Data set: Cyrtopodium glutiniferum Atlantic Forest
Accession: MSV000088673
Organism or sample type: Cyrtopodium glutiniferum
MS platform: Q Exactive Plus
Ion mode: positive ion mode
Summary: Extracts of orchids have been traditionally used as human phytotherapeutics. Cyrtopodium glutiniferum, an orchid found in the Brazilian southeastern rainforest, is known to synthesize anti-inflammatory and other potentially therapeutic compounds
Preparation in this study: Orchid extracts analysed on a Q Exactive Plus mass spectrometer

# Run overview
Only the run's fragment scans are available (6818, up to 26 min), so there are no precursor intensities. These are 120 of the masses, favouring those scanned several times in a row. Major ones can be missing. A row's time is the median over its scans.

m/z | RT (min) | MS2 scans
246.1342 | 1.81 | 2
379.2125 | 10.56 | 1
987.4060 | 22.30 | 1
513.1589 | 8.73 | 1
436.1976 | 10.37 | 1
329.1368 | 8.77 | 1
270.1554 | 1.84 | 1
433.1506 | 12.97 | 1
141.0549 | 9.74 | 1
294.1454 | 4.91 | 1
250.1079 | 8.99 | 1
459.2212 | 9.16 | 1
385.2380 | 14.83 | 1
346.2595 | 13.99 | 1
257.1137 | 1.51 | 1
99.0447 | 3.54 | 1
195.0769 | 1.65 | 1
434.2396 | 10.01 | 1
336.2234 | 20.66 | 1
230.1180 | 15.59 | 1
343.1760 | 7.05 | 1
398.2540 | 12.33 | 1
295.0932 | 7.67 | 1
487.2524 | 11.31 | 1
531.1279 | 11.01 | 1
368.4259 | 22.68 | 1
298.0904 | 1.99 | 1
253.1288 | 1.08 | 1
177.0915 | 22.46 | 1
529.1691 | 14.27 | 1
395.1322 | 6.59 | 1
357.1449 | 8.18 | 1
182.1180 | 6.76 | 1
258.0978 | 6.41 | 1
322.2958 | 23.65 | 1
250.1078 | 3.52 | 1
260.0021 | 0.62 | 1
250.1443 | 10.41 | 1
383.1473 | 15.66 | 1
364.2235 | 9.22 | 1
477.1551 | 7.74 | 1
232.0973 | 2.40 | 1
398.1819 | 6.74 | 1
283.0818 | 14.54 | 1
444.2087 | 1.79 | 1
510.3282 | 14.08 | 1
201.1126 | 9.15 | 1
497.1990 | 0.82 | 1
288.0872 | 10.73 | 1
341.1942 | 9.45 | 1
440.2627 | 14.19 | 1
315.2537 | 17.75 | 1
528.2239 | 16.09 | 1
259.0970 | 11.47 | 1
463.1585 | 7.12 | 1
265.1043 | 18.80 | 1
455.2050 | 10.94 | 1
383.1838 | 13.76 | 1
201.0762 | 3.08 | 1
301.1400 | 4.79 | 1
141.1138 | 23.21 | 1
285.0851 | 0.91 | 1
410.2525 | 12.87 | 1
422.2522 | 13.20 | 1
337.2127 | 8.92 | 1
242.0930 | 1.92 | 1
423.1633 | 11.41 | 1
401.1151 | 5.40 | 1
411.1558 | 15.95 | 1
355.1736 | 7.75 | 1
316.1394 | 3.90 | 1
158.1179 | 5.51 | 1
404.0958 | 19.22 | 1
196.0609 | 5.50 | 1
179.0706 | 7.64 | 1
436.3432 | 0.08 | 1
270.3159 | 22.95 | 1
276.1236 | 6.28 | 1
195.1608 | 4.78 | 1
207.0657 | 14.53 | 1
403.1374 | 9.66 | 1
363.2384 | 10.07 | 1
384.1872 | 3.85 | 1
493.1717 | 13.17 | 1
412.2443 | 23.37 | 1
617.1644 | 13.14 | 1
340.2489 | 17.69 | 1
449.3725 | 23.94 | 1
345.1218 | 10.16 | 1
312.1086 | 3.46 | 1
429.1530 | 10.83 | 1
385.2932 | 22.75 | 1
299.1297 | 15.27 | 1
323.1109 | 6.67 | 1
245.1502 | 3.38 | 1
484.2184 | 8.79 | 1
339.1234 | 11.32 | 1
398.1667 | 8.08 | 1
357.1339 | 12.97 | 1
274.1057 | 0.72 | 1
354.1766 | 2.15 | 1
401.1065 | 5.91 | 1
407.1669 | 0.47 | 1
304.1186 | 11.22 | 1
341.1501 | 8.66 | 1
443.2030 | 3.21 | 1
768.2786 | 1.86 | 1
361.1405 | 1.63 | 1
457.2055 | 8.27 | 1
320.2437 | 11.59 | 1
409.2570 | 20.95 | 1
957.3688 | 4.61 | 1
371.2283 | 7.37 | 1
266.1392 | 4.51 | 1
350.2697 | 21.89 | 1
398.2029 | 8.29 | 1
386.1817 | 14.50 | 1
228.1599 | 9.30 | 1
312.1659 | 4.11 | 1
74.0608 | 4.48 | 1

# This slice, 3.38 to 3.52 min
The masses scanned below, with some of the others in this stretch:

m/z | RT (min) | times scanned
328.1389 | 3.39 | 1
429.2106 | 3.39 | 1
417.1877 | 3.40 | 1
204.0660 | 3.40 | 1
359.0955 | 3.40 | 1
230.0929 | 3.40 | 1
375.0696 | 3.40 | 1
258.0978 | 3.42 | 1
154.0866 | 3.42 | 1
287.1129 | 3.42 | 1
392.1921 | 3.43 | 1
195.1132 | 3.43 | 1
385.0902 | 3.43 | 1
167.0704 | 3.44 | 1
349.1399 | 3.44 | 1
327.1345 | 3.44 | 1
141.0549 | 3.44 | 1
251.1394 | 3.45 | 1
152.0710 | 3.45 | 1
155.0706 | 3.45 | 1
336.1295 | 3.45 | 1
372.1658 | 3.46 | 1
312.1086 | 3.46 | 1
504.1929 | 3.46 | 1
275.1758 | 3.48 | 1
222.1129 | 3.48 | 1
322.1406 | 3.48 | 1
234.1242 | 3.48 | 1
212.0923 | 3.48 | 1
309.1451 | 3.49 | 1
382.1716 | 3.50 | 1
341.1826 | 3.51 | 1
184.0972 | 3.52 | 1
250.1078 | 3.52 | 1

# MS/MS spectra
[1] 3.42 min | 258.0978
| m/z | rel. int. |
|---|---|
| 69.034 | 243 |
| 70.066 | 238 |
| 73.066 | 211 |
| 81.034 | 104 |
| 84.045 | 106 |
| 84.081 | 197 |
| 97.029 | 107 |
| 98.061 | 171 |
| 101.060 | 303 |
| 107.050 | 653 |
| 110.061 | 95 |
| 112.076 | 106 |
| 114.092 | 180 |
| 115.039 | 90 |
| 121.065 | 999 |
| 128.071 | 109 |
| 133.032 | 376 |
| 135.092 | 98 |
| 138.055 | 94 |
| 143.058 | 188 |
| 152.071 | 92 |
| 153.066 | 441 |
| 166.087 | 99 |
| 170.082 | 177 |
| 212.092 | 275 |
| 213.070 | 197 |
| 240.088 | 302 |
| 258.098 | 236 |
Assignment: Composition C11H16NO6+; not identified further.
Annotated peaks: m/z 69.034 C4H5O+ (loss of C7H11NO5) | m/z 70.066 C4H8N+ (loss of C7H8O6) | m/z 73.066 C4H9O+ (loss of C7H7NO5) | m/z 81.034 C5H5O+ (loss of C6H11NO5) | m/z 84.045 C4H6NO+ (loss of C7H10O5) | m/z 84.081 C5H10N+ (loss of C6H6O6) | m/z 97.029 C5H5O2+ (loss of C6H11NO4) | m/z 98.061 C5H8NO+ (loss of C6H8O5) | m/z 101.060 C5H9O2+ (loss of C6H7NO4) | m/z 107.050 C7H7O+ (loss of C4H9NO5) | m/z 110.061 C6H8NO+ (loss of C5H8O5) | m/z 112.076 C6H10NO+ (loss of C5H6O5) | m/z 114.092 C6H12NO+ (loss of C5H4O5) | m/z 115.039 C5H7O3+ (loss of C6H9NO3) | m/z 121.065 C8H9O+ (loss of C3H7NO5) | m/z 128.071 C6H10NO2+ (loss of C5H6O4) | m/z 138.055 C7H8NO2+ (loss of C4H8O4) | m/z 152.071 C8H10NO2+ (loss of C3H6O4) | m/z 166.087 C9H12NO2+ (loss of C2H4O4) | m/z 170.082 C8H12NO3+ (loss of C3H4O3) | m/z 240.088 C11H14NO5+ (loss of H2O) | m/z 258.098 C11H16NO6+ precursor

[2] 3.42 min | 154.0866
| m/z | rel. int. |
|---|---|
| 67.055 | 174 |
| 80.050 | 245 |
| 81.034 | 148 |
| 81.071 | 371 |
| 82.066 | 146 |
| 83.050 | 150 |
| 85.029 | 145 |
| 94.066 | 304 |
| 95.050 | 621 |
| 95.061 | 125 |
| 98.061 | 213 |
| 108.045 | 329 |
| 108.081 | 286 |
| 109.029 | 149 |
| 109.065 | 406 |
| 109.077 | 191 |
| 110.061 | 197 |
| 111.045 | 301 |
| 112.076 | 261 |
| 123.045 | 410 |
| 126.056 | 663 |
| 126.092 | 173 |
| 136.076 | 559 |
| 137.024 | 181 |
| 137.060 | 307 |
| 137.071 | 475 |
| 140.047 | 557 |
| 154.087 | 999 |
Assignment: Composition C8H12NO2+; not identified further.
Annotated peaks: m/z 67.055 C5H7+ (loss of C3H5NO2) | m/z 80.050 C5H6N+ (loss of C3H6O2) | m/z 81.034 C5H5O+ (loss of C3H7NO) | m/z 81.071 C6H9+ (loss of C2H3NO2) | m/z 82.066 C5H8N+ (loss of C3H4O2) | m/z 83.050 C5H7O+ (loss of C3H5NO) | m/z 85.029 C4H5O2+ (loss of C4H7N) | m/z 94.066 C6H8N+ (loss of C2H4O2) | m/z 95.050 C6H7O+ (loss of C2H5NO) | m/z 98.061 C5H8NO+ (loss of C3H4O) | m/z 108.045 C6H6NO+ (loss of C2H6O) | m/z 108.081 C7H10N+ (loss of CH2O2) | m/z 109.029 C6H5O2+ (loss of C2H7N) | m/z 109.065 C7H9O+ (loss of CH3NO) | m/z 110.061 C6H8NO+ (loss of C2H4O) | m/z 111.045 C6H7O2+ (loss of C2H5N) | m/z 112.076 C6H10NO+ (loss of C2H2O) | m/z 123.045 C7H7O2+ (loss of CH5N) | m/z 126.056 C6H8NO2+ (loss of C2H4) | m/z 126.092 C7H12NO+ (loss of CO) | m/z 136.076 C8H10NO+ (loss of H2O) | m/z 137.060 C8H9O2+ (loss of NH3) | m/z 154.087 C8H12NO2+ precursor

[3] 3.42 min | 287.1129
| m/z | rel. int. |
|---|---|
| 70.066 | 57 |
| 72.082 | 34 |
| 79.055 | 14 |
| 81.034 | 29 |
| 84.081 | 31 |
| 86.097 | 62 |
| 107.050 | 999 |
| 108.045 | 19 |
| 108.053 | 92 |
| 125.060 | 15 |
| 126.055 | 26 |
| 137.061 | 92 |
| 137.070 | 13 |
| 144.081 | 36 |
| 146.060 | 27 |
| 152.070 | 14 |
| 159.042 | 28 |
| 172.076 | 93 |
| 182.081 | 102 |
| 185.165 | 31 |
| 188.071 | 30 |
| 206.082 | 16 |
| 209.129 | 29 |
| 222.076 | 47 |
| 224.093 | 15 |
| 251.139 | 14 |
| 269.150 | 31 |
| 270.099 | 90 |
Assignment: Best ion formula, uncertain: C13H19O7+. This ion alone may not settle the call.
Annotated peaks: m/z 107.050 C7H7O+ (loss of C6H12O6) | m/z 137.061 C8H9O2+ (loss of C5H10O5)

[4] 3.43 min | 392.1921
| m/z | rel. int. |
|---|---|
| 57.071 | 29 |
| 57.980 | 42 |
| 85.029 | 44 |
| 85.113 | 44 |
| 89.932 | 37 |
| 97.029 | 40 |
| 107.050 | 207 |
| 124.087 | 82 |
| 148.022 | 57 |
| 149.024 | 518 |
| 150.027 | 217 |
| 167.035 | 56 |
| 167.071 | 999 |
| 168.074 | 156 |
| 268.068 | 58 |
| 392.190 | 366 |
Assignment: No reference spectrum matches. No formula scored well. Small ions: 124.087 C6H10N3+, 107.050 C7H7O+.

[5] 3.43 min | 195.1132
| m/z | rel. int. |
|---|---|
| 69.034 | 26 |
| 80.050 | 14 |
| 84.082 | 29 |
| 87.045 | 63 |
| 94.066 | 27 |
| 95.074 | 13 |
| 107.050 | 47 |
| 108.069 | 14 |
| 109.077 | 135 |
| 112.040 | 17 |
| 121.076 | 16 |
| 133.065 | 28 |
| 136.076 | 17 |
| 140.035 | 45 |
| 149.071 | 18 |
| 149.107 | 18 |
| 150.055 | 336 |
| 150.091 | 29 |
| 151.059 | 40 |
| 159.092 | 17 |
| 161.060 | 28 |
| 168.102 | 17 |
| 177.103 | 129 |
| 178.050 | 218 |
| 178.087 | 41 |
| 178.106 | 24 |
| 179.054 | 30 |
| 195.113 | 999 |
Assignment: Ion C10H15N2O2+, likely [M+H]+ of C10H14N2O2; structure open.
Annotated peaks: m/z 69.034 C4H5O+ (loss of C6H10N2O) | m/z 80.050 C5H6N+ (loss of C5H9NO2) | m/z 84.082 C5H10N+ (loss of C5H5NO2) | m/z 87.045 C4H7O2+ (loss of C6H8N2) | m/z 94.066 C6H8N+ (loss of C4H7NO2) | m/z 107.050 C7H7O+ (loss of C3H8N2O) | m/z 109.077 C6H9N2+ (loss of C4H6O2) | m/z 112.040 C5H6NO2+ (loss of C5H9N) | m/z 121.076 C7H9N2+ (loss of C3H6O2) | m/z 133.065 C9H9O+ (loss of CH6N2O) | m/z 136.076 C8H10NO+ (loss of C2H5NO) | m/z 149.071 C8H9N2O+ (loss of C2H6O) | m/z 149.107 C9H13N2+ (loss of CH2O2) | m/z 150.055 C8H8NO2+ (loss of C2H7N) | m/z 150.091 C9H12NO+ (loss of CH3NO) | m/z 159.092 C10H11N2+ (loss of 2 H2O) | m/z 168.102 C9H14NO2+ (loss of HCN) | m/z 177.103 C10H13N2O+ (loss of H2O) | m/z 178.087 C10H12NO2+ (loss of NH3) | m/z 195.113 C10H15N2O2+ precursor

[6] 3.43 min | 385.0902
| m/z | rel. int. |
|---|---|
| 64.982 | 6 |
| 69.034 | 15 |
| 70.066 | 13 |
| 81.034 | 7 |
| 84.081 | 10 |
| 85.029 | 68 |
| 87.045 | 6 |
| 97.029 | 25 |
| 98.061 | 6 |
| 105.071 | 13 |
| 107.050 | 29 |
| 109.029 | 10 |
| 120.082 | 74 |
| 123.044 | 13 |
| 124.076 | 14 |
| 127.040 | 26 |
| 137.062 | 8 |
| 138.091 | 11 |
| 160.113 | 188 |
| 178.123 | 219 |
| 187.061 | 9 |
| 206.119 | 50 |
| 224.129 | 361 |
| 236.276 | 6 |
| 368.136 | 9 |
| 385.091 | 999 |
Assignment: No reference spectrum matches. No formula scored well. Small ions: 160.113 C11H14N+, 127.040 C6H7O3+, 120.082 C8H10N+, 107.050 C7H7O+, 97.029 C5H5O2+, 85.029 C4H5O2+.

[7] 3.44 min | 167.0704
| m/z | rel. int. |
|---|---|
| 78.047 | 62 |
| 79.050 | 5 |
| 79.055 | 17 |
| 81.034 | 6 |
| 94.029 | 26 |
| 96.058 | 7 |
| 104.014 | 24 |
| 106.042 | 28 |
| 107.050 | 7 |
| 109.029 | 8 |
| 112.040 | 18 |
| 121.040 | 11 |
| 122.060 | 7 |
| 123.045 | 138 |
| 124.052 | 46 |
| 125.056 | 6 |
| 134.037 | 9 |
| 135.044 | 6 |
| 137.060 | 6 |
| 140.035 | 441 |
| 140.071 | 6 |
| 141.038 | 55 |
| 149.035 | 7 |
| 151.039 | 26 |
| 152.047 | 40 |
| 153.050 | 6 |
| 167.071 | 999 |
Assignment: Ion C9H11O3+, likely [M+H]+ of C9H10O3; structure open.

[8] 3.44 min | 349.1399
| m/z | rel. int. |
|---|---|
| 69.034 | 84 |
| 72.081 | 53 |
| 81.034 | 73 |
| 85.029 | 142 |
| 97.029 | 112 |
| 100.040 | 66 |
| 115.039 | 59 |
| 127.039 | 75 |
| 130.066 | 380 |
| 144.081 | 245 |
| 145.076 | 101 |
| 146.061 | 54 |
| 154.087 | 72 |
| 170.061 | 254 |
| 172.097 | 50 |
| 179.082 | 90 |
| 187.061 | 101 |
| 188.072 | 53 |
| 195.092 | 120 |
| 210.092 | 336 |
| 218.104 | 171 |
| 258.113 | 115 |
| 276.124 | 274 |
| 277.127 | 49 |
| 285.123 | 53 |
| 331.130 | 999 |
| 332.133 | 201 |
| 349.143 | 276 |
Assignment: Ion C17H21N2O6+, likely [M+H]+ of C17H20N2O6; structure open.
Chance of each structure for C17H20N2O6 [M+H]+: O=CC(O)C(O)CC(O)C1NC(C(=O)O)Cc2c1[nH]c1ccccc21 (in silico): 12% | other: 88%
Annotated peaks: m/z 69.034 C4H5O+ | m/z 72.081 C4H10N+ | m/z 81.034 C5H5O+ | m/z 85.029 C4H5O2+ | m/z 97.029 C5H5O2+ | m/z 100.040 C4H6NO2+ | m/z 115.039 C5H7O3+ | m/z 127.039 C6H7O3+ | m/z 130.066 C9H8N+ | m/z 144.081 C10H10N+ | m/z 145.076 C9H9N2+ | m/z 146.061 C9H8NO+ | m/z 154.087 C8H12NO2+ (loss of C9H9NO4) | m/z 170.061 C11H8NO+ (loss of C6H13NO5) | m/z 172.097 C8H14NO3+ (loss of C9H7NO3) | m/z 179.082 C9H11N2O2+ (loss of C8H10O4) | m/z 187.061 C8H11O5+ (loss of C9H10N2O) | m/z 188.072 C11H10NO2+ (loss of C6H11NO4) | m/z 195.092 C13H11N2+ (loss of C4H10O6) | m/z 210.092 C14H12NO+ (loss of C3H9NO5) | m/z 218.104 C9H16NO5+ (loss of C8H5NO) | m/z 258.113 C15H16NO3+ (loss of C2H5NO3) | m/z 276.124 C15H18NO4+ (loss of C2H3NO2) | m/z 331.130 C17H19N2O5+ (loss of H2O) | m/z 349.143 C17H21N2O6+ precursor

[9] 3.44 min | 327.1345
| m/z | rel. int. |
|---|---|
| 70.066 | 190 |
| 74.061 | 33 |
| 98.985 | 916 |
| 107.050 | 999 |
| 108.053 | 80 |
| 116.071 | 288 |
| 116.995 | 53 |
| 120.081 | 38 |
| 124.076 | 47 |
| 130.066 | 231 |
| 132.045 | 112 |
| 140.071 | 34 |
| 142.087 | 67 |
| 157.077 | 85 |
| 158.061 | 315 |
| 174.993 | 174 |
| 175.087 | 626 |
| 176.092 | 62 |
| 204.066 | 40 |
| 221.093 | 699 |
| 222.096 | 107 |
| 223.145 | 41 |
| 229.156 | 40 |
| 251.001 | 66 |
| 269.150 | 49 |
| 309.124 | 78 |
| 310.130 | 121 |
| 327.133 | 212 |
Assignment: Ion C18H19N2O4+, likely [M+H]+ of C18H18N2O4; structure open.
Annotated peaks: m/z 70.066 C4H8N+ | m/z 107.050 C7H7O+ | m/z 116.071 C5H10NO2+ | m/z 124.076 C7H10NO+ | m/z 130.066 C9H8N+ (loss of C9H11NO4) | m/z 132.045 C8H6NO+ (loss of C10H13NO3) | m/z 142.087 C7H12NO2+ (loss of C11H7NO2) | m/z 157.077 C10H9N2+ (loss of C8H10O4) | m/z 158.061 C10H8NO+ (loss of C8H11NO3) | m/z 175.087 C10H11N2O+ (loss of C8H8O3) | m/z 204.066 C11H10NO3+ (loss of C7H9NO) | m/z 221.093 C11H13N2O3+ (loss of C7H6O) | m/z 327.133 C18H19N2O4+ precursor

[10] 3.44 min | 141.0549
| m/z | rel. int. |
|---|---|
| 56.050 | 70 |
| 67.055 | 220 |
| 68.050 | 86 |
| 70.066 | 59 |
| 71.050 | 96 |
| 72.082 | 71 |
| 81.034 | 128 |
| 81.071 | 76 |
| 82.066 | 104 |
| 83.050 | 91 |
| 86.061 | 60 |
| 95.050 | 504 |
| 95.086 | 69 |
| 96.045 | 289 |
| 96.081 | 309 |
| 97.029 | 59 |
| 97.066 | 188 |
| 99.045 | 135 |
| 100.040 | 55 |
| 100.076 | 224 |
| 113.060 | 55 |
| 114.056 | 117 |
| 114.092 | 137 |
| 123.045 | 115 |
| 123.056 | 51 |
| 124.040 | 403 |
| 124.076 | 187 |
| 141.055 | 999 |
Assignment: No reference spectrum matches. No formula scored well. Losses from the precursor: C2H2O to 99.045, CO2 to 97.066, CH2O2 to 95.050, C2H2O3 to 67.055. Small ions: 123.045 C7H7O2+, 113.060 C6H9O2+, 100.040 C4H6NO2+, 99.045 C5H7O2+, 97.066 C6H9O+, 97.029 C5H5O2+, 96.045 C5H6NO+, 95.050 C6H7O+, 83.050 C5H7O+, 81.071 C6H9+, 81.034 C5H5O+, 71.050 C4H7O+.

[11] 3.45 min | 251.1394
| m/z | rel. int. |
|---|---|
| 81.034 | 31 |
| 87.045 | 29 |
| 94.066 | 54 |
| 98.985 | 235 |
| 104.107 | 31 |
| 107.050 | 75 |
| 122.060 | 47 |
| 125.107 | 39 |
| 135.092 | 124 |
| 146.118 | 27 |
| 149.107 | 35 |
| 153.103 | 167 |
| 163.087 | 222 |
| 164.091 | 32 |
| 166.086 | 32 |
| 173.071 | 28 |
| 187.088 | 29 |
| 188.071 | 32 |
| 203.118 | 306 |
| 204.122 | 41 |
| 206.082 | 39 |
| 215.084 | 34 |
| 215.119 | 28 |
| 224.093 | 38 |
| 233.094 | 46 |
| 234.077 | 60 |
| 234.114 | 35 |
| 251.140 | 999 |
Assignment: Best ion formula, uncertain: C13H19N2O3+.
Annotated peaks: m/z 81.034 C5H5O+ (loss of C8H14N2O2) | m/z 87.045 C4H7O2+ (loss of C9H12N2O) | m/z 94.066 C6H8N+ (loss of C7H11NO3) | m/z 104.107 C5H14NO+ (loss of C8H5NO2) | m/z 107.050 C7H7O+ (loss of C6H12N2O2) | m/z 122.060 C7H8NO+ (loss of C6H11NO2) | m/z 125.107 C7H13N2+ (loss of C6H6O3) | m/z 135.092 C8H11N2+ (loss of C5H8O3) | m/z 146.118 C7H16NO2+ (loss of C6H3NO) | m/z 149.107 C9H13N2+ (loss of C4H6O3) | m/z 153.103 C8H13N2O+ (loss of C5H6O2) | m/z 163.087 C9H11N2O+ (loss of C4H8O2) | m/z 173.071 C10H9N2O+ | m/z 187.088 C11H11N2O+ | m/z 188.071 C11H10NO2+ | m/z 203.118 C12H15N2O+ (loss of CH4O2) | m/z 206.082 C11H12NO3+ (loss of C2H7N) | m/z 215.119 C13H15N2O+ (loss of 2 H2O) | m/z 234.114 C13H16NO3+ (loss of NH3) | m/z 251.140 C13H19N2O3+ precursor

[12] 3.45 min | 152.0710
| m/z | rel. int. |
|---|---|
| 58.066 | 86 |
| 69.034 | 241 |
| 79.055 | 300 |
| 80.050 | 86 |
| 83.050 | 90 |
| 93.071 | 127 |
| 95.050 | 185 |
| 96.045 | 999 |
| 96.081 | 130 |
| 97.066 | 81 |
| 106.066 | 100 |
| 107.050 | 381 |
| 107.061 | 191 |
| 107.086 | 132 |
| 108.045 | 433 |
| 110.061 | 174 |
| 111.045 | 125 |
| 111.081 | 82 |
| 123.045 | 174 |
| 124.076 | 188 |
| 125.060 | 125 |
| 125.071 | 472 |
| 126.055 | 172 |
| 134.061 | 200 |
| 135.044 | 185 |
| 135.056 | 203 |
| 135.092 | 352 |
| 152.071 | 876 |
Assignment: Composition C8H10NO2+; not identified further.
Annotated peaks: m/z 69.034 C4H5O+ (loss of C4H5NO) | m/z 79.055 C6H7+ (loss of C2H3NO2) | m/z 80.050 C5H6N+ (loss of C3H4O2) | m/z 83.050 C5H7O+ (loss of C3H3NO) | m/z 93.071 C7H9+ (loss of CHNO2) | m/z 95.050 C6H7O+ (loss of C2H3NO) | m/z 96.045 C5H6NO+ (loss of C3H4O) | m/z 96.081 C6H10N+ (loss of C2O2) | m/z 97.066 C6H9O+ (loss of C2HNO) | m/z 106.066 C7H8N+ (loss of CH2O2) | m/z 107.050 C7H7O+ (loss of CH3NO) | m/z 108.045 C6H6NO+ (loss of C2H4O) | m/z 110.061 C6H8NO+ (loss of C2H2O) | m/z 111.045 C6H7O2+ (loss of C2H3N) | m/z 123.045 C7H7O2+ (loss of CH3N) | m/z 124.076 C7H10NO+ (loss of CO) | m/z 125.060 C7H9O2+ (loss of HCN) | m/z 126.055 C6H8NO2+ (loss of C2H2) | m/z 134.061 C8H8NO+ (loss of H2O) | m/z 135.044 C8H7O2+ (loss of NH3) | m/z 152.071 C8H10NO2+ precursor

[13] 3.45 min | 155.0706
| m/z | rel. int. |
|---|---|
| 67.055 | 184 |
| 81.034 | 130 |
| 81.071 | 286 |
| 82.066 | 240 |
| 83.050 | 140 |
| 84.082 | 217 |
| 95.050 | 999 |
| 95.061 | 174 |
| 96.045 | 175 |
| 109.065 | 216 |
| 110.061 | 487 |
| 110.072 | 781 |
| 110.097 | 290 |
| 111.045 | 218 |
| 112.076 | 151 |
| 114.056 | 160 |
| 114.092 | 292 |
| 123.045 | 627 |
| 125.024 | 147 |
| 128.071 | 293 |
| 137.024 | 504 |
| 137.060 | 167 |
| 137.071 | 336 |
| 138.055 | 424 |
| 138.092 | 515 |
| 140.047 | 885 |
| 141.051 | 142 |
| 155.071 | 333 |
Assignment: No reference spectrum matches. No formula scored well. Losses from the precursor: CH4O to 123.045, CH2O2 to 109.065, C2H4O2 to 95.050, C2H2O3 to 81.071. Small ions: 125.024 C6H5O3+, 123.045 C7H7O2+, 114.056 C5H8NO2+, 111.045 C6H7O2+, 110.072 C5H8N3+, 110.061 C6H8NO+, 109.065 C7H9O+, 96.045 C5H6NO+, 95.061 C5H7N2+, 95.050 C6H7O+, 83.050 C5H7O+, 82.066 C5H8N+, 81.071 C6H9+, 81.034 C5H5O+.

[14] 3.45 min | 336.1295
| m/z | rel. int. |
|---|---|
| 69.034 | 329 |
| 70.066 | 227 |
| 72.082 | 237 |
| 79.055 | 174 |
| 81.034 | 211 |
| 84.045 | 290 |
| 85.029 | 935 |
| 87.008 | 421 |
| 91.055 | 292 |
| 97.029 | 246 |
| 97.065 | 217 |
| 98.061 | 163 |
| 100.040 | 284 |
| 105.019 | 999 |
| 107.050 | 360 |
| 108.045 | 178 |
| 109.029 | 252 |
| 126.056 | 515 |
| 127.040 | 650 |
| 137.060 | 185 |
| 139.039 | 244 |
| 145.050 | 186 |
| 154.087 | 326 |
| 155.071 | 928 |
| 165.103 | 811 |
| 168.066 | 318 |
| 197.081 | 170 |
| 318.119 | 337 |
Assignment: Best ion formula, uncertain: C13H22NO9+. This ion alone may not settle the call.
Annotated peaks: m/z 69.034 C4H5O+ | m/z 70.066 C4H8N+ | m/z 72.082 C4H10N+ | m/z 79.055 C6H7+ | m/z 81.034 C5H5O+ | m/z 84.045 C4H6NO+ | m/z 85.029 C4H5O2+ | m/z 87.008 C3H3O3+ | m/z 91.055 C7H7+ | m/z 97.029 C5H5O2+ | m/z 97.065 C6H9O+ | m/z 98.061 C5H8NO+ | m/z 100.040 C4H6NO2+ | m/z 105.019 C3H5O4+ | m/z 107.050 C7H7O+ | m/z 108.045 C6H6NO+ | m/z 109.029 C6H5O2+ | m/z 126.056 C6H8NO2+ | m/z 127.040 C6H7O3+ | m/z 137.060 C8H9O2+ (loss of C5H13NO7) | m/z 139.039 C7H7O3+ (loss of C6H15NO6) | m/z 145.050 C6H9O4+ (loss of C7H13NO5) | m/z 154.087 C8H12NO2+ (loss of C5H10O7) | m/z 155.071 C8H11O3+ (loss of C5H11NO6) | m/z 168.066 C8H10NO3+ (loss of C5H12O6) | m/z 197.081 C10H13O4+ (loss of C3H9NO5) | m/z 318.119 C13H20NO8+ (loss of H2O)

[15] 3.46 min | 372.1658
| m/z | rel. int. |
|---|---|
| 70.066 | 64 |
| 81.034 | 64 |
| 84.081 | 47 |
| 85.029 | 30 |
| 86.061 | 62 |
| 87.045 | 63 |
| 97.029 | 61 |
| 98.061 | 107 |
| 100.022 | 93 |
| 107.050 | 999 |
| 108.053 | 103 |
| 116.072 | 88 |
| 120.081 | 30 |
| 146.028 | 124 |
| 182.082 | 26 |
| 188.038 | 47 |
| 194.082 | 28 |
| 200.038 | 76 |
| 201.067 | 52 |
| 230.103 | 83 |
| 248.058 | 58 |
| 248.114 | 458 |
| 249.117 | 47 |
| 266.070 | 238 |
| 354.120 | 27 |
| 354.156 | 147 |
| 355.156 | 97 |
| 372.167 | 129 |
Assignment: Best ion formula, uncertain: C17H26NO8+.
Annotated peaks: m/z 70.066 C4H8N+ | m/z 81.034 C5H5O+ | m/z 84.081 C5H10N+ | m/z 86.061 C4H8NO+ | m/z 87.045 C4H7O2+ | m/z 97.029 C5H5O2+ | m/z 98.061 C5H8NO+ | m/z 107.050 C7H7O+ | m/z 116.072 C5H10NO2+ | m/z 230.103 C10H16NO5+ (loss of C7H10O3) | m/z 248.114 C10H18NO6+ (loss of C7H8O2) | m/z 354.156 C17H24NO7+ (loss of H2O) | m/z 372.167 C17H26NO8+ precursor

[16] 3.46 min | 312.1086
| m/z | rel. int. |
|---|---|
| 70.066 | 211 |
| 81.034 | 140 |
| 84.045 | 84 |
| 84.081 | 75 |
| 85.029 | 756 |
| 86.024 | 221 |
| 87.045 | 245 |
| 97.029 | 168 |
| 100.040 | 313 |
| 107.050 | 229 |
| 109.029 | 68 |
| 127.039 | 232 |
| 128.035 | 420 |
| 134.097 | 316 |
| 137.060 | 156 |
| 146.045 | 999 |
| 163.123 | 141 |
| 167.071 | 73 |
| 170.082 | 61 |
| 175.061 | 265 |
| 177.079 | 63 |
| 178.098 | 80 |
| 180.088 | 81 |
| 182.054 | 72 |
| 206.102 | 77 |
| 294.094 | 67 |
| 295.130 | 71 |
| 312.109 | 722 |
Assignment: Composition C14H18NO7+; not identified further.
Annotated peaks: m/z 70.066 C4H8N+ | m/z 81.034 C5H5O+ | m/z 84.045 C4H6NO+ | m/z 84.081 C5H10N+ | m/z 85.029 C4H5O2+ | m/z 86.024 C3H4NO2+ | m/z 87.045 C4H7O2+ | m/z 97.029 C5H5O2+ | m/z 100.040 C4H6NO2+ | m/z 107.050 C7H7O+ | m/z 109.029 C6H5O2+ | m/z 127.039 C6H7O3+ (loss of C8H11NO4) | m/z 128.035 C5H6NO3+ (loss of C9H12O4) | m/z 134.097 C9H12N+ (loss of C5H6O7) | m/z 137.060 C8H9O2+ (loss of C6H9NO5) | m/z 146.045 C5H8NO4+ (loss of C9H10O3) | m/z 167.071 C9H11O3+ (loss of C5H7NO4) | m/z 170.082 C8H12NO3+ (loss of C6H6O4) | m/z 175.061 C7H11O5+ (loss of C7H7NO2) | m/z 180.088 C6H14NO5+ (loss of C8H4O2) | m/z 312.109 C14H18NO7+ precursor

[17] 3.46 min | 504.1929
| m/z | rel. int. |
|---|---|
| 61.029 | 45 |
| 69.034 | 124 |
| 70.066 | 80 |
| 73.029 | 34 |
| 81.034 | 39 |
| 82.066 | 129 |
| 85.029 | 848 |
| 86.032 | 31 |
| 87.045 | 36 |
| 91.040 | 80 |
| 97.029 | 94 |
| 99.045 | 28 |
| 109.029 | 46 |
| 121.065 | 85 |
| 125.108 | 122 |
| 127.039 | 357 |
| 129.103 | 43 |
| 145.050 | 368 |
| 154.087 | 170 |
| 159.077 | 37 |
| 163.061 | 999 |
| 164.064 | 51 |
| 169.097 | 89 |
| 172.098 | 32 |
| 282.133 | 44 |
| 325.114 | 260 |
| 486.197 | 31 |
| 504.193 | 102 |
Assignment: Best ion formula, uncertain: C18H34NO15+.
Annotated peaks: m/z 61.029 C2H5O2+ | m/z 69.034 C4H5O+ | m/z 85.029 C4H5O2+ | m/z 91.040 C3H7O3+ | m/z 97.029 C5H5O2+ | m/z 109.029 C6H5O2+ | m/z 121.065 C8H9O+ | m/z 127.039 C6H7O3+ | m/z 145.050 C6H9O4+ | m/z 154.087 C8H12NO2+ | m/z 163.061 C6H11O5+ | m/z 325.114 C12H21O10+ (loss of C6H13NO5) | m/z 504.193 C18H34NO15+ precursor

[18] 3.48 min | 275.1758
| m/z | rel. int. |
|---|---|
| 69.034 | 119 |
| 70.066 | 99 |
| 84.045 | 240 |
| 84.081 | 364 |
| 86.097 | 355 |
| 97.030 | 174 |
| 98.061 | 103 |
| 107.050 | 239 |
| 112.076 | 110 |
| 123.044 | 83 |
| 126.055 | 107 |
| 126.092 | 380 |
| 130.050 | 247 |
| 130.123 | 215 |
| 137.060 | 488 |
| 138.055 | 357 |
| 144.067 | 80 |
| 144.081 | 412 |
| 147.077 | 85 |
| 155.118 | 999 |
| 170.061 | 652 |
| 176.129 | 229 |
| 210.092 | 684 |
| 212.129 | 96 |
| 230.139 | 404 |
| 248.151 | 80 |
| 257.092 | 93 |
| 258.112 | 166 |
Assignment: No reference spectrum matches. No formula scored well. Small ions: 144.081 C10H10N+, 130.123 C7H16NO+, 126.092 C7H12NO+, 126.055 C6H8NO2+, 123.044 C7H7O2+, 112.076 C6H10NO+, 107.050 C7H7O+, 98.061 C5H8NO+, 86.097 C5H12N+, 84.081 C5H10N+, 84.045 C4H6NO+, 70.066 C4H8N+.

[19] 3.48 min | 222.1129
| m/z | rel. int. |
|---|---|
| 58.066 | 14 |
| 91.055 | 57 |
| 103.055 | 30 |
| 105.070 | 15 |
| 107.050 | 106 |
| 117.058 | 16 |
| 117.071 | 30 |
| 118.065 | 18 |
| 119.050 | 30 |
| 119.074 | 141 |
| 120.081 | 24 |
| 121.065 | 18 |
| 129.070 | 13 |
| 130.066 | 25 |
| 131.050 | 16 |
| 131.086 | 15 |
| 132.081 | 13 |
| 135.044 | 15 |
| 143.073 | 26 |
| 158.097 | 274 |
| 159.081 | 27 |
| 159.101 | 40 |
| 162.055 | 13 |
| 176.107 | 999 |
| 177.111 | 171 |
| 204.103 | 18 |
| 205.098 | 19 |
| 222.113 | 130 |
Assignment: Composition C12H16NO3+; not identified further.
Annotated peaks: m/z 91.055 C7H7+ (loss of C5H9NO3) | m/z 107.050 C7H7O+ (loss of C5H9NO2) | m/z 119.074 C8H9N+• | m/z 158.097 C11H12N+ (loss of CH2O2 + H2O) | m/z 176.107 C11H14NO+ (loss of CH2O2) | m/z 222.113 C12H16NO3+ precursor

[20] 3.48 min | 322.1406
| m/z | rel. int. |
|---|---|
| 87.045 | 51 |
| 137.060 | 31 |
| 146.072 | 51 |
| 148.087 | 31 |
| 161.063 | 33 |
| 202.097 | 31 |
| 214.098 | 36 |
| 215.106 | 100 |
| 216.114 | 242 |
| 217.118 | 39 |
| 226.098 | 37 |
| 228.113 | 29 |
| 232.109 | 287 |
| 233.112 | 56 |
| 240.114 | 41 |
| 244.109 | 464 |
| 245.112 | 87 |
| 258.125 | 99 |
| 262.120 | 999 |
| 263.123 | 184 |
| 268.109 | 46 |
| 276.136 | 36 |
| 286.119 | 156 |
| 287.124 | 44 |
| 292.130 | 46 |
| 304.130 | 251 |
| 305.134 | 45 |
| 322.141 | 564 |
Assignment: Ion C15H20N3O5+, likely [M+H]+ of C15H19N3O5; structure open.
Annotated peaks: m/z 87.045 C4H7O2+ | m/z 146.072 C8H8N3+ (loss of C7H12O5) | m/z 215.106 C12H13N3O+• | m/z 216.114 C12H14N3O+ (loss of C3H6O4) | m/z 232.109 C12H14N3O2+ (loss of C3H6O3) | m/z 240.114 C14H14N3O+ | m/z 244.109 C13H14N3O2+ (loss of C2H6O3) | m/z 258.125 C14H16N3O2+ (loss of CH2O2 + H2O) | m/z 262.120 C13H16N3O3+ (loss of C2H4O2) | m/z 268.109 C15H14N3O2+ (loss of 3 H2O) | m/z 286.119 C15H16N3O3+ (loss of 2 H2O) | m/z 292.130 C14H18N3O4+ (loss of CH2O) | m/z 304.130 C15H18N3O4+ (loss of H2O) | m/z 322.141 C15H20N3O5+ precursor

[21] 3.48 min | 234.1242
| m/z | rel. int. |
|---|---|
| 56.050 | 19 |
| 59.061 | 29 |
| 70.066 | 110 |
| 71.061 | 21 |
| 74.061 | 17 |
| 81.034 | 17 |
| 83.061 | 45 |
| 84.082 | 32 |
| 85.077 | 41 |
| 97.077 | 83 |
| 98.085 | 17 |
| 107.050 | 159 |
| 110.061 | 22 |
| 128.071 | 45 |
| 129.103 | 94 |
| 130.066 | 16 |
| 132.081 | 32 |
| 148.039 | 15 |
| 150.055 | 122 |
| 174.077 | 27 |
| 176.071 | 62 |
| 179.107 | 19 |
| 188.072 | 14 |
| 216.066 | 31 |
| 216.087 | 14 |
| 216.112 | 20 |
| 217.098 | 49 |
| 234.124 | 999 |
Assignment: Composition C12H16N3O2+; not identified further.
Annotated peaks: m/z 56.050 C3H6N+ (loss of C9H10N2O2) | m/z 59.061 C2H7N2+ (loss of C10H9NO2) | m/z 70.066 C4H8N+ (loss of C8H8N2O2) | m/z 71.061 C3H7N2+ (loss of C9H9NO2) | m/z 74.061 C3H8NO+ (loss of C9H8N2O) | m/z 81.034 C5H5O+ (loss of C7H11N3O) | m/z 83.061 C4H7N2+ (loss of C8H9NO2) | m/z 84.082 C5H10N+ (loss of C7H6N2O2) | m/z 85.077 C4H9N2+ (loss of C8H7NO2) | m/z 97.077 C5H9N2+ (loss of C7H7NO2) | m/z 107.050 C7H7O+ (loss of C5H9N3O) | m/z 110.061 C6H8NO+ (loss of C6H8N2O) | m/z 128.071 C6H10NO2+ (loss of C6H6N2) | m/z 129.103 C6H13N2O+ (loss of C6H3NO) | m/z 130.066 C9H8N+ (loss of C3H8N2O2) | m/z 132.081 C9H10N+ (loss of C3H6N2O2) | m/z 148.039 C8H6NO2+ (loss of C4H10N2) | m/z 150.055 C8H8NO2+ (loss of C4H8N2) | m/z 176.071 C10H10NO2+ (loss of C2H6N2) | m/z 179.107 C11H15O2+ (loss of CHN3) | m/z 188.072 C11H10NO2+ (loss of CH6N2) | m/z 217.098 C12H13N2O2+ (loss of NH3) | m/z 234.124 C12H16N3O2+ precursor

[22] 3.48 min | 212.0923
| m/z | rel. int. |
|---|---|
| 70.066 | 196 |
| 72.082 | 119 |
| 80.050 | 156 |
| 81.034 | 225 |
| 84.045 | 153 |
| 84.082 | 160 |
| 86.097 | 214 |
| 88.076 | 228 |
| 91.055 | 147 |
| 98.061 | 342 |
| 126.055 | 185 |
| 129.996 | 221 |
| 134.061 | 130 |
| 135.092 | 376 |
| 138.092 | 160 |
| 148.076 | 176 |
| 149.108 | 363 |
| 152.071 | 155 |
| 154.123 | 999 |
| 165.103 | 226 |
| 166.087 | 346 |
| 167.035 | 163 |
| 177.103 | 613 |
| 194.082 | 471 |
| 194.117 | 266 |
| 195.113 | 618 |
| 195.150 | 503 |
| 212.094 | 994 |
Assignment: Best ion formula, uncertain: C10H14NO4+.

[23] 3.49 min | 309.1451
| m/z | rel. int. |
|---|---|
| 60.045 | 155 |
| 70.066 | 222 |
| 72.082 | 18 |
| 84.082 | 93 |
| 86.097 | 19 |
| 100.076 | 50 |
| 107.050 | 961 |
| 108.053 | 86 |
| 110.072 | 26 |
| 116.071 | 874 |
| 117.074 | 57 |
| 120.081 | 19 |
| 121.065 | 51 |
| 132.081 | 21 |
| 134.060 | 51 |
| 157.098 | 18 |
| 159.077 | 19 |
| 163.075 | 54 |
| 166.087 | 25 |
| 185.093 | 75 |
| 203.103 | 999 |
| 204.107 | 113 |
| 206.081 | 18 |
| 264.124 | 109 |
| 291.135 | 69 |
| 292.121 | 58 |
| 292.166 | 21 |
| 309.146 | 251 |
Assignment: Ion C15H21N2O5+, likely [M+H]+ of C15H20N2O5; structure open. Likely class: Carboxylic acids and derivatives.
Chance of each structure for C15H20N2O5 [M+H]+: O=C(O)C1CCCN1C(=O)C(CO)NCc1ccccc1O (in silico): 11% | other: 89%
Annotated peaks: m/z 60.045 C2H6NO+ | m/z 70.066 C4H8N+ | m/z 84.082 C5H10N+ | m/z 100.076 C5H10NO+ | m/z 107.050 C7H7O+ | m/z 116.071 C5H10NO2+ (loss of C10H11NO3) | m/z 121.065 C8H9O+ (loss of C7H12N2O4) | m/z 134.060 C8H8NO+ (loss of C7H13NO4) | m/z 163.075 C10H11O2+ (loss of C5H10N2O3) | m/z 185.093 C8H13N2O3+ (loss of C7H8O2) | m/z 203.103 C8H15N2O4+ (loss of C7H6O) | m/z 264.124 C14H18NO4+ (loss of CH3NO) | m/z 291.135 C15H19N2O4+ (loss of H2O) | m/z 309.146 C15H21N2O5+ precursor

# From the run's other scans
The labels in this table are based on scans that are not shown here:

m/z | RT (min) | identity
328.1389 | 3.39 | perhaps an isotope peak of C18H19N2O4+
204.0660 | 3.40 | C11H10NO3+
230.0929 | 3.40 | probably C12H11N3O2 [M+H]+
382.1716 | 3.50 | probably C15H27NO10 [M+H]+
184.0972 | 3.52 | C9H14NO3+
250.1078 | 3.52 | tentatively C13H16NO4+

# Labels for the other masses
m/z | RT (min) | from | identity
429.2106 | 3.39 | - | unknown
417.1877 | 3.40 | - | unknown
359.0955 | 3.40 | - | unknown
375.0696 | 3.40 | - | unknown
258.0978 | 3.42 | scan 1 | C11H16NO6+
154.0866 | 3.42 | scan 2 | C8H12NO2+
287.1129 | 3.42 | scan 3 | tentatively C13H19O7+
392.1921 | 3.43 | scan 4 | unknown
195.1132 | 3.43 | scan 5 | probably C10H14N2O2 [M+H]+
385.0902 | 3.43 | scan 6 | unknown
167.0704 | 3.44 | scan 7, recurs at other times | probably C9H10O3 [M+H]+ (perhaps background, or a peak's tail)
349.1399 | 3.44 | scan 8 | probably C17H20N2O6 [M+H]+
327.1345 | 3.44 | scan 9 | probably C18H18N2O4 [M+H]+
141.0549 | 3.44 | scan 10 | unknown
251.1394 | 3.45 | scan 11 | tentatively C13H19N2O3+
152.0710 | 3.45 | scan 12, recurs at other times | C8H10NO2+ (perhaps background, or a peak's tail)
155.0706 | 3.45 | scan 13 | unknown
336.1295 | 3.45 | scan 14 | tentatively C13H22NO9+
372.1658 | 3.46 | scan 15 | tentatively C17H26NO8+
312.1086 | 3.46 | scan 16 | C14H18NO7+
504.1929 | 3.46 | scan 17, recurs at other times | tentatively C18H34NO15+ (perhaps background, or a peak's tail)
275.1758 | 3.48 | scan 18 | unknown
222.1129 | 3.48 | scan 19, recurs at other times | C12H16NO3+ (perhaps background, or a peak's tail)
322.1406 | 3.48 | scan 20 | probably C15H19N3O5 [M+H]+
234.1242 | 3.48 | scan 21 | C12H16N3O2+
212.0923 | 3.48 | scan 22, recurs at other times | tentatively C10H14NO4+ (perhaps background, or a peak's tail)
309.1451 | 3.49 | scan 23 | probably C15H20N2O5 [M+H]+
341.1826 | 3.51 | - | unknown